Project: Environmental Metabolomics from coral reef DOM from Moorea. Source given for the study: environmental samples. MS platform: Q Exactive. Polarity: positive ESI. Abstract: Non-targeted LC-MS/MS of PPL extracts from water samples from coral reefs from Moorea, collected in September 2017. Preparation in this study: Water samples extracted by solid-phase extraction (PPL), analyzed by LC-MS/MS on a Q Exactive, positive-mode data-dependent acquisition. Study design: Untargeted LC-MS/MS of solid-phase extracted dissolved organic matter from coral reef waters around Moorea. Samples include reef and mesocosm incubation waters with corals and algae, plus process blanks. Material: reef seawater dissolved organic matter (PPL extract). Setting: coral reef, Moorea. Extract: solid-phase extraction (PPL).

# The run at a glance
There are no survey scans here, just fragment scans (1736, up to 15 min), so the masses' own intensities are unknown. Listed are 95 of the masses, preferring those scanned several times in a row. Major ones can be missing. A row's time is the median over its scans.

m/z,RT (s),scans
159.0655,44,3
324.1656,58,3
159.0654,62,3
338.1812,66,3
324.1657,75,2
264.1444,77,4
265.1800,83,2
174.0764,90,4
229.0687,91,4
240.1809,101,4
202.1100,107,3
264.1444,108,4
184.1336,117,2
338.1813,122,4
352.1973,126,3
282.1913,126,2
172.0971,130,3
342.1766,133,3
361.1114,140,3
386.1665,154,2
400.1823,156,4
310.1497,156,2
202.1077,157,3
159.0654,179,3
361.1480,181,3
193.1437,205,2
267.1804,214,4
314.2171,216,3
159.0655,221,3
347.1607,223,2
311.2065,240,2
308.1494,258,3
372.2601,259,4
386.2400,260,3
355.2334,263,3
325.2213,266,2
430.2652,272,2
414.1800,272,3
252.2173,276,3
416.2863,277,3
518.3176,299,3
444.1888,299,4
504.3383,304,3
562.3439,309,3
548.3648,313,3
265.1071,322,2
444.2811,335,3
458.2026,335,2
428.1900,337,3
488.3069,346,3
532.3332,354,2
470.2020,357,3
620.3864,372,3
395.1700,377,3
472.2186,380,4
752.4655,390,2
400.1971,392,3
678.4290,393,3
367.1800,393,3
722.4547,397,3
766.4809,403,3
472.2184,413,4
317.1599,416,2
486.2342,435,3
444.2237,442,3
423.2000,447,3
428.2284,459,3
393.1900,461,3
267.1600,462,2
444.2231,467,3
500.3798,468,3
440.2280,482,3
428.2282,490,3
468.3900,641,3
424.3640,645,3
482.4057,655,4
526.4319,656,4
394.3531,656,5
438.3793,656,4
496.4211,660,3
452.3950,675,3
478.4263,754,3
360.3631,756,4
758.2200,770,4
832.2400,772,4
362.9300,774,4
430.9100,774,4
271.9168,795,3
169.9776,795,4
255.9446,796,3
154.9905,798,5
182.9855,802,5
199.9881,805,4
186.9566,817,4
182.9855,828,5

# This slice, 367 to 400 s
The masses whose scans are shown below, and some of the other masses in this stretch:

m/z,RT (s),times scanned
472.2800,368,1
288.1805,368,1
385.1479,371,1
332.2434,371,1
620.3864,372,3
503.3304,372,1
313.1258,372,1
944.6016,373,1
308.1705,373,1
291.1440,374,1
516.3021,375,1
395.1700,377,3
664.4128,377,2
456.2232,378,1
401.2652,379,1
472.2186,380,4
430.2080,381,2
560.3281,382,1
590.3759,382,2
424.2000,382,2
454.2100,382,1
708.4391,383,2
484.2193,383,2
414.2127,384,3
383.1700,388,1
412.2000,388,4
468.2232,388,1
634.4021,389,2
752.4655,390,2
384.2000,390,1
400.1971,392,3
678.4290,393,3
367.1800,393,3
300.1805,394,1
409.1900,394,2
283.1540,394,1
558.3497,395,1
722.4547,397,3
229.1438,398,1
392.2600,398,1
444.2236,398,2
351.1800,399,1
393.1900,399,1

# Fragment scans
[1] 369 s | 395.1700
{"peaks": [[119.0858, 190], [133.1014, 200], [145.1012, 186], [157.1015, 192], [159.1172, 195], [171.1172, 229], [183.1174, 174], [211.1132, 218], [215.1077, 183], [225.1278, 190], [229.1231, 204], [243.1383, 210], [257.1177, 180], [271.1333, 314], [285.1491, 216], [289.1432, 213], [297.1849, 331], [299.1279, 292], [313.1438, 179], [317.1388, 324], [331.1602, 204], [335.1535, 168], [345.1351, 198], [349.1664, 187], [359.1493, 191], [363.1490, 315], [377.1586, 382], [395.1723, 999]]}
Ion formula C20H27O8+; adduct and structure open.
Peak formulas, by exact mass:
- 395.1723 C20H27O8+ (precursor)
- 377.1586 C20H25O7+ (H2O lost)
- 359.1493 C20H23O6+ (2 H2O lost)
- 349.1664 C19H25O6+ (CH2O2 lost)
- 345.1351 C19H21O6+
- 317.1388 C18H21O5+ (C2H6O3 lost)
- 313.1438 C19H21O4+
- 299.1279 C18H19O4+
- 289.1432 C17H21O4+ (C3H6O4 lost)
- 285.1491 C18H21O3+ (C2H6O5 lost)
- 271.1333 C17H19O3+ (C3H8O5 lost)
- 257.1177 C16H17O3+ (C4H10O5 lost)
- 243.1383 C16H19O2+ (C4H8O6 lost)
- 229.1231 C15H17O2+ (C5H10O6 lost)
- 225.1278 C16H17O+ (C4H10O7 lost)
- 215.1077 C14H15O2+ (C6H12O6 lost)
- 183.1174 C14H15+
- 171.1172 C13H15+
- 159.1172 C12H15+
- 157.1015 C12H13+
- 145.1012 C11H13+
- 133.1014 C10H13+
- 119.0858 C9H11+

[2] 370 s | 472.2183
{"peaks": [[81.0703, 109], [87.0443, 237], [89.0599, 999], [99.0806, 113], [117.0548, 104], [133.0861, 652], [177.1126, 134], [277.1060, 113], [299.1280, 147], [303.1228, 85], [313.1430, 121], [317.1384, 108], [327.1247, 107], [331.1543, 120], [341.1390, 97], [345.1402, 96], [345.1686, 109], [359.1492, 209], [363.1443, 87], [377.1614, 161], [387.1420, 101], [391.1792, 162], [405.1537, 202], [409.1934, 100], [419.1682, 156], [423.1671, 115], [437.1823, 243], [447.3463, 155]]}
Likely formula C22H30O10 ([M+NH4]+, ion C22H34NO10+).
Peak formulas, by exact mass:
- 437.1823 C22H29O9+ (H2O + NH3 lost)
- 423.1671 C21H27O9+
- 405.1537 C21H25O8+
- 377.1614 C20H25O7+
- 363.1443 C19H23O7+
- 359.1492 C20H23O6+
- 345.1686 C20H25O5+
- 341.1390 C20H21O5+
- 331.1543 C19H23O5+
- 313.1430 C19H21O4+
- 177.1126 C8H17O4+
- 133.0861 C6H13O3+
- 117.0548 C5H9O3+
- 99.0806 C6H11O+
- 89.0599 C4H9O2+
- 87.0443 C4H7O2+
- 81.0703 C6H9+

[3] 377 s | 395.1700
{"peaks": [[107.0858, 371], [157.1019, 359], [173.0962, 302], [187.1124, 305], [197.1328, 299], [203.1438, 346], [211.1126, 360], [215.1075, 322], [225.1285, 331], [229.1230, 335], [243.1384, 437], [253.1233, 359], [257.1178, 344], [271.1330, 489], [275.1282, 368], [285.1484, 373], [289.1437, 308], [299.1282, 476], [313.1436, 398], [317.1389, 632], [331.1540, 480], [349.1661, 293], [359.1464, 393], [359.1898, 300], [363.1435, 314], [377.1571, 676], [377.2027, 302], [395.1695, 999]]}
Likely formula C20H26O8 ([M+H]+, ion C20H27O8+).
Peak formulas, by exact mass:
- 395.1695 C20H27O8+ (precursor)
- 363.1435 C19H23O7+ (CH4O lost)
- 349.1661 C19H25O6+ (CH2O2 lost)
- 331.1540 C19H23O5+ (CH2O2 + H2O lost)
- 317.1389 C18H21O5+ (C2H6O3 lost)
- 313.1436 C19H21O4+
- 299.1282 C18H19O4+
- 289.1437 C17H21O4+ (C3H6O4 lost)
- 285.1484 C18H21O3+ (C2H6O5 lost)
- 275.1282 C16H19O4+ (C4H8O4 lost)
- 271.1330 C17H19O3+ (C3H8O5 lost)
- 257.1178 C16H17O3+ (C4H10O5 lost)
- 253.1233 C17H17O2+
- 243.1384 C16H19O2+ (C4H8O6 lost)
- 229.1230 C15H17O2+ (C5H10O6 lost)
- 225.1285 C16H17O+ (C4H10O7 lost)
- 215.1075 C14H15O2+ (C6H12O6 lost)
- 211.1126 C15H15O+ (C5H12O7 lost)
- 203.1438 C14H19O+ (C6H8O7 lost)
- 197.1328 C15H17+ (C5H10O8 lost)
- 187.1124 C13H15O+
- 173.0962 C12H13O+
- 157.1019 C12H13+
- 107.0858 C8H11+

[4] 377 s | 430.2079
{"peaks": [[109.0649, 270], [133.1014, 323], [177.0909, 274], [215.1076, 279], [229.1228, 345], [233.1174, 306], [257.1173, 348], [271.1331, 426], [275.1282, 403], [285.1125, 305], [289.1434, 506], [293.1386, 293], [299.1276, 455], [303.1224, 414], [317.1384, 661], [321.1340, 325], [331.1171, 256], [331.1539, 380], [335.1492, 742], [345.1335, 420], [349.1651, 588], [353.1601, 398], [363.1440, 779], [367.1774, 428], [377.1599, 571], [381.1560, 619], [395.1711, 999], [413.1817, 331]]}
Likely formula C20H28O9 ([M+NH4]+, ion C20H32NO9+).
Peak formulas, by exact mass:
- 413.1817 C20H29O9+ (NH3 lost)
- 395.1711 C20H27O8+ (H2O + NH3 lost)
- 381.1560 C19H25O8+
- 377.1599 C20H25O7+ (2 H2O + NH3 lost)
- 363.1440 C19H23O7+
- 353.1601 C18H25O7+ (C2H7NO2 lost)
- 349.1651 C19H25O6+
- 345.1335 C19H21O6+
- 335.1492 C18H23O6+
- 331.1539 C19H23O5+
- 331.1171 C18H19O6+
- 321.1340 C17H21O6+
- 317.1384 C18H21O5+
- 303.1224 C17H19O5+
- 299.1276 C18H19O4+
- 293.1386 C16H21O5+ (C4H11NO4 lost)
- 289.1434 C17H21O4+
- 285.1125 C17H17O4+
- 271.1331 C17H19O3+
- 233.1174 C14H17O3+ (C6H15NO6 lost)
- 229.1228 C15H17O2+
- 215.1076 C14H15O2+
- 177.0909 C11H13O2+
- 133.1014 C10H13+
- 109.0649 C7H9O+

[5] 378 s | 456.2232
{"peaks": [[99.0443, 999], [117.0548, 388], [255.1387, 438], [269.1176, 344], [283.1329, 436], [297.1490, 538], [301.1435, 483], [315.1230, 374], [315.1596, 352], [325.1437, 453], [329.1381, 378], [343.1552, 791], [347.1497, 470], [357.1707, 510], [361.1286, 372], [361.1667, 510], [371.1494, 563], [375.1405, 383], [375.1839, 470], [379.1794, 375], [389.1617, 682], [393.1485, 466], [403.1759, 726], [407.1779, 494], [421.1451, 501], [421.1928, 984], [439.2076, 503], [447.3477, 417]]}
Likely formula C22H30O9 ([M+NH4]+, ion C22H34NO9+).
Peak formulas, by exact mass:
- 403.1759 C22H27O7+ (2 H2O + NH3 lost)
- 389.1617 C21H25O7+
- 371.1494 C21H23O6+
- 361.1286 C19H21O7+
- 357.1707 C21H25O5+
- 347.1497 C19H23O6+
- 343.1552 C20H23O5+
- 329.1381 C19H21O5+
- 325.1437 C20H21O4+
- 315.1596 C19H23O4+
- 297.1490 C19H21O3+
- 117.0548 C5H9O3+
- 99.0443 C5H7O2+

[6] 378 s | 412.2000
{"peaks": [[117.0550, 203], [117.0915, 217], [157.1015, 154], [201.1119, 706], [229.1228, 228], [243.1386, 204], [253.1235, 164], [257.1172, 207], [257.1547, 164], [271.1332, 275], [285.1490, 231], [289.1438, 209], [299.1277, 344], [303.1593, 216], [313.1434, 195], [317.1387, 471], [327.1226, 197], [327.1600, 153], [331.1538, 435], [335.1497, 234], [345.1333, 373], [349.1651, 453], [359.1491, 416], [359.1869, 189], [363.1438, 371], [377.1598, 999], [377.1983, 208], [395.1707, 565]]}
By mass alone: 157.1015 C12H13+, 117.0915 C6H13O2+, 117.0550 C5H9O3+.

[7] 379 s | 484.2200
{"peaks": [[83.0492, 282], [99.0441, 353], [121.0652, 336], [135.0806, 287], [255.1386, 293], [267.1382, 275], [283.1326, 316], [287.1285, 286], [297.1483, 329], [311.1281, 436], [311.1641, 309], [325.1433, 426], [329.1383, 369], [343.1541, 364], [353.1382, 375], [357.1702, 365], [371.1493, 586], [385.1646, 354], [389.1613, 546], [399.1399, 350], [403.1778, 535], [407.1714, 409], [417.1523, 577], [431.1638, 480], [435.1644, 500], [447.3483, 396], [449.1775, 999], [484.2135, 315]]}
Likely formula C23H30O10 ([M+NH4]+, ion C23H34NO10+).
Peak formulas, by exact mass:
- 484.2135 C23H34NO10+ (precursor)
- 435.1644 C22H27O9+
- 407.1714 C21H27O8+ (C2H7NO2 lost)
- 389.1613 C21H25O7+
- 385.1646 C22H25O6+
- 371.1493 C21H23O6+
- 357.1702 C21H25O5+
- 353.1382 C21H21O5+
- 343.1541 C20H23O5+
- 325.1433 C20H21O4+
- 311.1641 C20H23O3+
- 287.1285 C17H19O4+ (C6H15NO6 lost)
- 255.1386 C17H19O2+
- 135.0806 C9H11O+
- 121.0652 C8H9O+
- 99.0441 C5H7O2+
- 83.0492 C5H7O+

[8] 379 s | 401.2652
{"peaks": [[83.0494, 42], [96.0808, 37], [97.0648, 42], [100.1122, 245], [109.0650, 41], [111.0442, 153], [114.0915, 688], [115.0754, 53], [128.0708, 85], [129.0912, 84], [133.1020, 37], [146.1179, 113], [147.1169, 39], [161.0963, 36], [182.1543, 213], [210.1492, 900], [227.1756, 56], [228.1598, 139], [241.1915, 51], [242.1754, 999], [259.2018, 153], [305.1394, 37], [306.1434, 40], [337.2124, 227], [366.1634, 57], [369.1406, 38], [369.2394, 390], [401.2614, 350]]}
Likely formula C20H36N2O6 ([M+H]+, ion C20H37N2O6+). Likely class: Fatty Acyls.
Peak formulas, by exact mass:
- 401.2614 C20H37N2O6+ (precursor)
- 369.2394 C19H33N2O5+ (CH4O lost)
- 337.2124 C18H29N2O4+
- 259.2018 C13H27N2O3+ (C7H10O3 lost)
- 242.1754 C13H24NO3+ (C7H13NO3 lost)
- 241.1915 C13H25N2O2+ (C7H12O4 lost)
- 228.1598 C12H22NO3+ (C8H15NO3 lost)
- 227.1756 C12H23N2O2+ (C8H14O4 lost)
- 210.1492 C12H20NO2+ (C8H17NO4 lost)
- 182.1543 C11H20NO+
- 146.1179 C7H16NO2+
- 129.0912 C7H13O2+
- 128.0708 C6H10NO2+
- 115.0754 C6H11O2+
- 114.0915 C6H12NO+
- 111.0442 C6H7O2+
- 109.0650 C7H9O+
- 100.1122 C6H14N+
- 97.0648 C6H9O+
- 83.0494 C5H7O+
Candidates for C20H36N2O6 [M+H]+, with the chance of each:
- COC(=O)CCCCC(=O)NCCCCCCNC(=O)CCCCC(=O)OC, p=0.24
- O=C(O)CCCCCC(=O)NCCCCCCNC(=O)CCCCCC(=O)O, p=0.03
- something else, p=0.73

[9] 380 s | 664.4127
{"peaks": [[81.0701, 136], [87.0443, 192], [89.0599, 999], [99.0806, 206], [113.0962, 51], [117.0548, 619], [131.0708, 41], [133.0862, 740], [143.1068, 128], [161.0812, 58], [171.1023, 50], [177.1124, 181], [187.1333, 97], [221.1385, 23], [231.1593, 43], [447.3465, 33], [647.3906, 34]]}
Likely formula C29H58O15 ([M+NH4]+, ion C29H62NO15+).
Peak formulas, by exact mass:
- 231.1593 C12H23O4+
- 187.1333 C10H19O3+
- 177.1124 C8H17O4+
- 171.1023 C9H15O3+
- 161.0812 C7H13O4+
- 143.1068 C8H15O2+
- 133.0862 C6H13O3+
- 131.0708 C6H11O3+
- 117.0548 C5H9O3+
- 113.0962 C7H13O+
- 99.0806 C6H11O+
- 89.0599 C4H9O2+
- 87.0443 C4H7O2+
- 81.0701 C6H9+

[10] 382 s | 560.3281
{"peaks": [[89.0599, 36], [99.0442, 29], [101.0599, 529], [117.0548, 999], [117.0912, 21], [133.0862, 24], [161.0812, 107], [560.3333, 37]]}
Likely formula C24H46O13 ([M+NH4]+, ion C24H50NO13+).
Peak formulas, by exact mass:
- 560.3333 C24H50NO13+ (precursor)
- 161.0812 C7H13O4+
- 117.0548 C5H9O3+
- 101.0599 C5H9O2+
Candidates for C24H46O13 [M+NH4]+, with the chance of each:
- CCOC(=O)CCOCCOCCOCCOCCOCCOCCOCCOCCOCC(=O)OC, p=0.10
- COC(=O)CCCOCCOCCOCCOCCOCCOCCOCCOCCOCC(=O)OC (in silico), p=0.04
- COC(=O)COCCOCCOCCOCCOCCOCCOCCOCCOCCOCC(C)=O (in silico), p=0.03
- something else, p=0.83

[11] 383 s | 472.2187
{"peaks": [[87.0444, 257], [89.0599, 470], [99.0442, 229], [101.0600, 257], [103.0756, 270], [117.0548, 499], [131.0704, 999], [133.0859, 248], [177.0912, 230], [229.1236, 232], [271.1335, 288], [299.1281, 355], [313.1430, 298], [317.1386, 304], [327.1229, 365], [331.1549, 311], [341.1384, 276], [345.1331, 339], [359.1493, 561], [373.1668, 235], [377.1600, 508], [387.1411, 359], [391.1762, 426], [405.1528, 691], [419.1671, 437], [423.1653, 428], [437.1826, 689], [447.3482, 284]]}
Likely formula C22H30O10 ([M+NH4]+, ion C22H34NO10+).
Peak formulas, by exact mass:
- 437.1826 C22H29O9+ (H2O + NH3 lost)
- 423.1653 C21H27O9+
- 391.1762 C21H27O7+
- 377.1600 C20H25O7+
- 359.1493 C20H23O6+
- 345.1331 C19H21O6+
- 341.1384 C20H21O5+
- 331.1549 C19H23O5+
- 327.1229 C19H19O5+
- 313.1430 C19H21O4+
- 229.1236 C15H17O2+
- 177.0912 C11H13O2+
- 133.0859 C6H13O3+
- 131.0704 C6H11O3+
- 117.0548 C5H9O3+
- 103.0756 C5H11O2+
- 101.0600 C5H9O2+
- 99.0442 C5H7O2+
- 89.0599 C4H9O2+
- 87.0444 C4H7O2+

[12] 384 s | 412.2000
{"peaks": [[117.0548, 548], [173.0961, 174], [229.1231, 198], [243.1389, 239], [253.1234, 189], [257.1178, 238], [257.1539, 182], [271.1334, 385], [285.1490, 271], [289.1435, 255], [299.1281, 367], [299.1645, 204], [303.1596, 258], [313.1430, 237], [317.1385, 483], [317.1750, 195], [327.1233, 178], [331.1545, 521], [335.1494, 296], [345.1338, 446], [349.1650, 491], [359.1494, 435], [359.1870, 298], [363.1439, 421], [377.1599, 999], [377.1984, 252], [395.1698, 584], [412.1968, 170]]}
By mass alone: 117.0548 C5H9O3+.

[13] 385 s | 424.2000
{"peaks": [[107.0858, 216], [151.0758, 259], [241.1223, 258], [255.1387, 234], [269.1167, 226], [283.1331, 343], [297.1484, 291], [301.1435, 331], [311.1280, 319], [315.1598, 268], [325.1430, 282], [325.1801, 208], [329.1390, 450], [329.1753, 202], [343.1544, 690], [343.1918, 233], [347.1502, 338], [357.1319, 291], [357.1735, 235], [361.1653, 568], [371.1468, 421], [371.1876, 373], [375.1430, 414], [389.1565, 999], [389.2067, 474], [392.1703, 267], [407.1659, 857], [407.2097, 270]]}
By mass alone: 107.0858 C8H11+.

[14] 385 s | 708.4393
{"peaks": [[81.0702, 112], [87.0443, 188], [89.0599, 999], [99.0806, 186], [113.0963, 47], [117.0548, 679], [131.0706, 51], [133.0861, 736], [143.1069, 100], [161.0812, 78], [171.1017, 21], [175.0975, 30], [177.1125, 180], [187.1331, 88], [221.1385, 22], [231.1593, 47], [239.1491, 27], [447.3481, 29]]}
Tentative composition C31H66NO16+.
Peak formulas, by exact mass:
- 231.1593 C12H23O4+
- 187.1331 C10H19O3+
- 177.1125 C8H17O4+
- 161.0812 C7H13O4+
- 143.1069 C8H15O2+
- 133.0861 C6H13O3+
- 131.0706 C6H11O3+
- 117.0548 C5H9O3+
- 113.0963 C7H13O+
- 99.0806 C6H11O+
- 89.0599 C4H9O2+
- 87.0443 C4H7O2+
- 81.0702 C6H9+

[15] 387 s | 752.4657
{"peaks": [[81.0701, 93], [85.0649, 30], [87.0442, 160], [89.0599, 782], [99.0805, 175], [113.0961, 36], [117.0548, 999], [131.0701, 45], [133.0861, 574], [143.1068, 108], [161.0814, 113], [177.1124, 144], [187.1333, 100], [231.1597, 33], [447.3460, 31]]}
Tentative composition C33H70NO17+.
Peak formulas, by exact mass:
- 187.1333 C10H19O3+
- 177.1124 C8H17O4+
- 161.0814 C7H13O4+
- 143.1068 C8H15O2+
- 133.0861 C6H13O3+
- 131.0701 C6H11O3+
- 117.0548 C5H9O3+
- 99.0805 C6H11O+
- 89.0599 C4H9O2+
- 87.0442 C4H7O2+
- 81.0701 C6H9+

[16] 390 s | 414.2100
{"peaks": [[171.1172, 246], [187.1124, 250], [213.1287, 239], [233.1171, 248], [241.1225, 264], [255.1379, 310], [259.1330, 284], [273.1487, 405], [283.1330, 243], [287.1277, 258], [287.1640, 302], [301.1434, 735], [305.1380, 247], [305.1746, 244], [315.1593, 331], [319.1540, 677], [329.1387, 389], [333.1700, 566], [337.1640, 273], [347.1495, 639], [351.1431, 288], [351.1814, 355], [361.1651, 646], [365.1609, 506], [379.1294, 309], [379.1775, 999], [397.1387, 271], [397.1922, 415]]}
Likely formula C20H28O8 ([M+NH4]+, ion C20H32NO8+).
Peak formulas, by exact mass:
- 365.1609 C19H25O7+
- 361.1651 C20H25O6+ (2 H2O + NH3 lost)
- 351.1814 C19H27O6+ (CH5NO2 lost)
- 351.1431 C18H23O7+
- 347.1495 C19H23O6+
- 337.1640 C18H25O6+ (C2H7NO2 lost)
- 333.1700 C19H25O5+
- 329.1387 C19H21O5+
- 319.1540 C18H23O5+
- 315.1593 C19H23O4+
- 305.1746 C18H25O4+ (C2H7NO4 lost)
- 305.1380 C17H21O5+
- 301.1434 C18H21O4+
- 287.1640 C18H23O3+
- 287.1277 C17H19O4+
- 283.1330 C18H19O3+
- 273.1487 C17H21O3+
- 255.1379 C17H19O2+
- 233.1171 C14H17O3+ (C6H15NO5 lost)
- 187.1124 C13H15O+
- 171.1172 C13H15+

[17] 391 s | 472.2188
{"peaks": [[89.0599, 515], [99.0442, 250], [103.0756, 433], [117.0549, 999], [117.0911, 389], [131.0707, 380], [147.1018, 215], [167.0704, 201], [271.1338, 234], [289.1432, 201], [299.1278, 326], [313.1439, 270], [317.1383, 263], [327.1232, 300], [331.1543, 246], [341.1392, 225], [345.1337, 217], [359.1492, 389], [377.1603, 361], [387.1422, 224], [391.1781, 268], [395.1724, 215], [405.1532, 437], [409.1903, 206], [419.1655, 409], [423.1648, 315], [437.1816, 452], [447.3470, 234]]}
Likely formula C22H30O10 ([M+NH4]+, ion C22H34NO10+).
Peak formulas, by exact mass:
- 437.1816 C22H29O9+ (H2O + NH3 lost)
- 423.1648 C21H27O9+
- 405.1532 C21H25O8+
- 377.1603 C20H25O7+
- 359.1492 C20H23O6+
- 345.1337 C19H21O6+
- 341.1392 C20H21O5+
- 331.1543 C19H23O5+
- 327.1232 C19H19O5+
- 313.1439 C19H21O4+
- 289.1432 C17H21O4+ (C5H13NO6 lost)
- 167.0704 C9H11O3+
- 147.1018 C7H15O3+
- 131.0707 C6H11O3+
- 117.0911 C6H13O2+
- 117.0549 C5H9O3+
- 103.0756 C5H11O2+
- 99.0442 C5H7O2+
- 89.0599 C4H9O2+

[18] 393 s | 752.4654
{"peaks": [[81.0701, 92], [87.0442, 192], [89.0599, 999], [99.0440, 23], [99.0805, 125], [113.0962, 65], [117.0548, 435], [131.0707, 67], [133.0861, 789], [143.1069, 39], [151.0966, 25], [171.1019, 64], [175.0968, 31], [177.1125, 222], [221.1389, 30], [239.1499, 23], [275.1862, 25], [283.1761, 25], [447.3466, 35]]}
Tentative composition C33H70NO17+.
Peak formulas, by exact mass:
- 177.1125 C8H17O4+
- 171.1019 C9H15O3+
- 133.0861 C6H13O3+
- 131.0707 C6H11O3+
- 117.0548 C5H9O3+
- 113.0962 C7H13O+
- 99.0805 C6H11O+
- 89.0599 C4H9O2+
- 87.0442 C4H7O2+
- 81.0701 C6H9+

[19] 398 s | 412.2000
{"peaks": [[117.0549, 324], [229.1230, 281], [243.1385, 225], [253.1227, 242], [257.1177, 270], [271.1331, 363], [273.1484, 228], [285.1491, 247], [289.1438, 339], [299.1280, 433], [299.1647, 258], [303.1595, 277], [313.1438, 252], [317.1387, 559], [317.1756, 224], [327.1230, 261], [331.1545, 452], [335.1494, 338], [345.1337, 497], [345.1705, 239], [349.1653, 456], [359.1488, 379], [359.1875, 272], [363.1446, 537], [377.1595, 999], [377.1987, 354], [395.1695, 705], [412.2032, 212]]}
By mass alone: 117.0549 C5H9O3+.

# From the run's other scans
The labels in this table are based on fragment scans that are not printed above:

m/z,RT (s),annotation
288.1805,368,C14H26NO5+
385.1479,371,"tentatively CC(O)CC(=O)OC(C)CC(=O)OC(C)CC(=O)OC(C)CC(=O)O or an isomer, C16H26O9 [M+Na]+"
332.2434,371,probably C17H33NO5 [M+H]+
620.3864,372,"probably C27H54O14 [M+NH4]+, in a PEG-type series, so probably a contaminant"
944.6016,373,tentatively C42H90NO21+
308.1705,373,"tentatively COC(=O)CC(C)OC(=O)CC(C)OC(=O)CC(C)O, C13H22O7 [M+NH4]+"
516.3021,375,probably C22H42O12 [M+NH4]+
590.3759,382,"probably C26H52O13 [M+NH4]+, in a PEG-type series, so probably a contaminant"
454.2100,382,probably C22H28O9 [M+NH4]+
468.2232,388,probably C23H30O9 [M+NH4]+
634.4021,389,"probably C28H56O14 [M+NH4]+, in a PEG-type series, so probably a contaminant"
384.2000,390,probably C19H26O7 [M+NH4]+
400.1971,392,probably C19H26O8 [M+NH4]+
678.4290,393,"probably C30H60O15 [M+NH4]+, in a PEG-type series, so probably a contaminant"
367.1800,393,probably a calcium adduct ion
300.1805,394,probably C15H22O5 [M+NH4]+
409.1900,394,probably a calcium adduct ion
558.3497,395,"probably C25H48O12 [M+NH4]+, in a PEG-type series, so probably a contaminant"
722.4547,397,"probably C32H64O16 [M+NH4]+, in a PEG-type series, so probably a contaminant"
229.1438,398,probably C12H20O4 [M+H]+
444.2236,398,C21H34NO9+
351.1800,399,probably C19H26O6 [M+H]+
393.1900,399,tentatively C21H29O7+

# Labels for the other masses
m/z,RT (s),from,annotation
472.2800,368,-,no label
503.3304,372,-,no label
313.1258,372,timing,probably [M+Na]+ of the molecule that gives 308.1705 (tentatively COC(=O)CC(C)OC(=O)CC(C)OC(=O)CC(C)O)
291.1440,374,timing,probably [M+H]+ of the molecule that gives 308.1705 (tentatively COC(=O)CC(C)OC(=O)CC(C)OC(=O)CC(C)O)
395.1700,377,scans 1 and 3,probably C20H26O8 [M+H]+
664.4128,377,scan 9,"probably C29H58O15 [M+NH4]+, in a PEG-type series, so probably a contaminant"
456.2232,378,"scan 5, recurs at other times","probably C22H30O9 [M+NH4]+ (perhaps background, or a peak's tail)"
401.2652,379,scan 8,probably C20H36N2O6 [M+H]+
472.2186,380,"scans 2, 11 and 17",probably C22H30O10 [M+NH4]+
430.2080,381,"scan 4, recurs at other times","probably C20H28O9 [M+NH4]+ (perhaps background, or a peak's tail)"
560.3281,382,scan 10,probably C24H46O13 [M+NH4]+
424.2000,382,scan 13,no label
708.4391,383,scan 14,"tentatively C31H66NO16+, in a PEG-type series, so probably a contaminant"
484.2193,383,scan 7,probably C23H30O10 [M+NH4]+
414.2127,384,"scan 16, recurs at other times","probably C20H28O8 [M+NH4]+ (perhaps background, or a peak's tail)"
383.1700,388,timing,probably [M+H]+ of the molecule that gives 400.1971 (C19H26O8)
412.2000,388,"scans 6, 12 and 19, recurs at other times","no label (perhaps background, or a peak's tail)"
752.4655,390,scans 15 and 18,"tentatively C33H70NO17+, in a PEG-type series, so probably a contaminant"
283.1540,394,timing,probably [M+H]+ of the molecule that gives 300.1805 (C15H22O5)
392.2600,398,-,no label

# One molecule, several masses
- At 373 s, 3 masses probably come from one molecule, tentatively COC(=O)CC(C)OC(=O)CC(C)OC(=O)CC(C)O (C13H22O7): 308.1705 [M+NH4]+, 291.1440 [M+H]+ and 313.1258 [M+Na]+.
- At 392 s, 2 masses probably come from one molecule, C19H26O8: 400.1971 [M+NH4]+ and 383.1700 [M+H]+.
- At 394 s, 2 masses probably come from one molecule, C15H22O5: 300.1805 [M+NH4]+ and 283.1540 [M+H]+.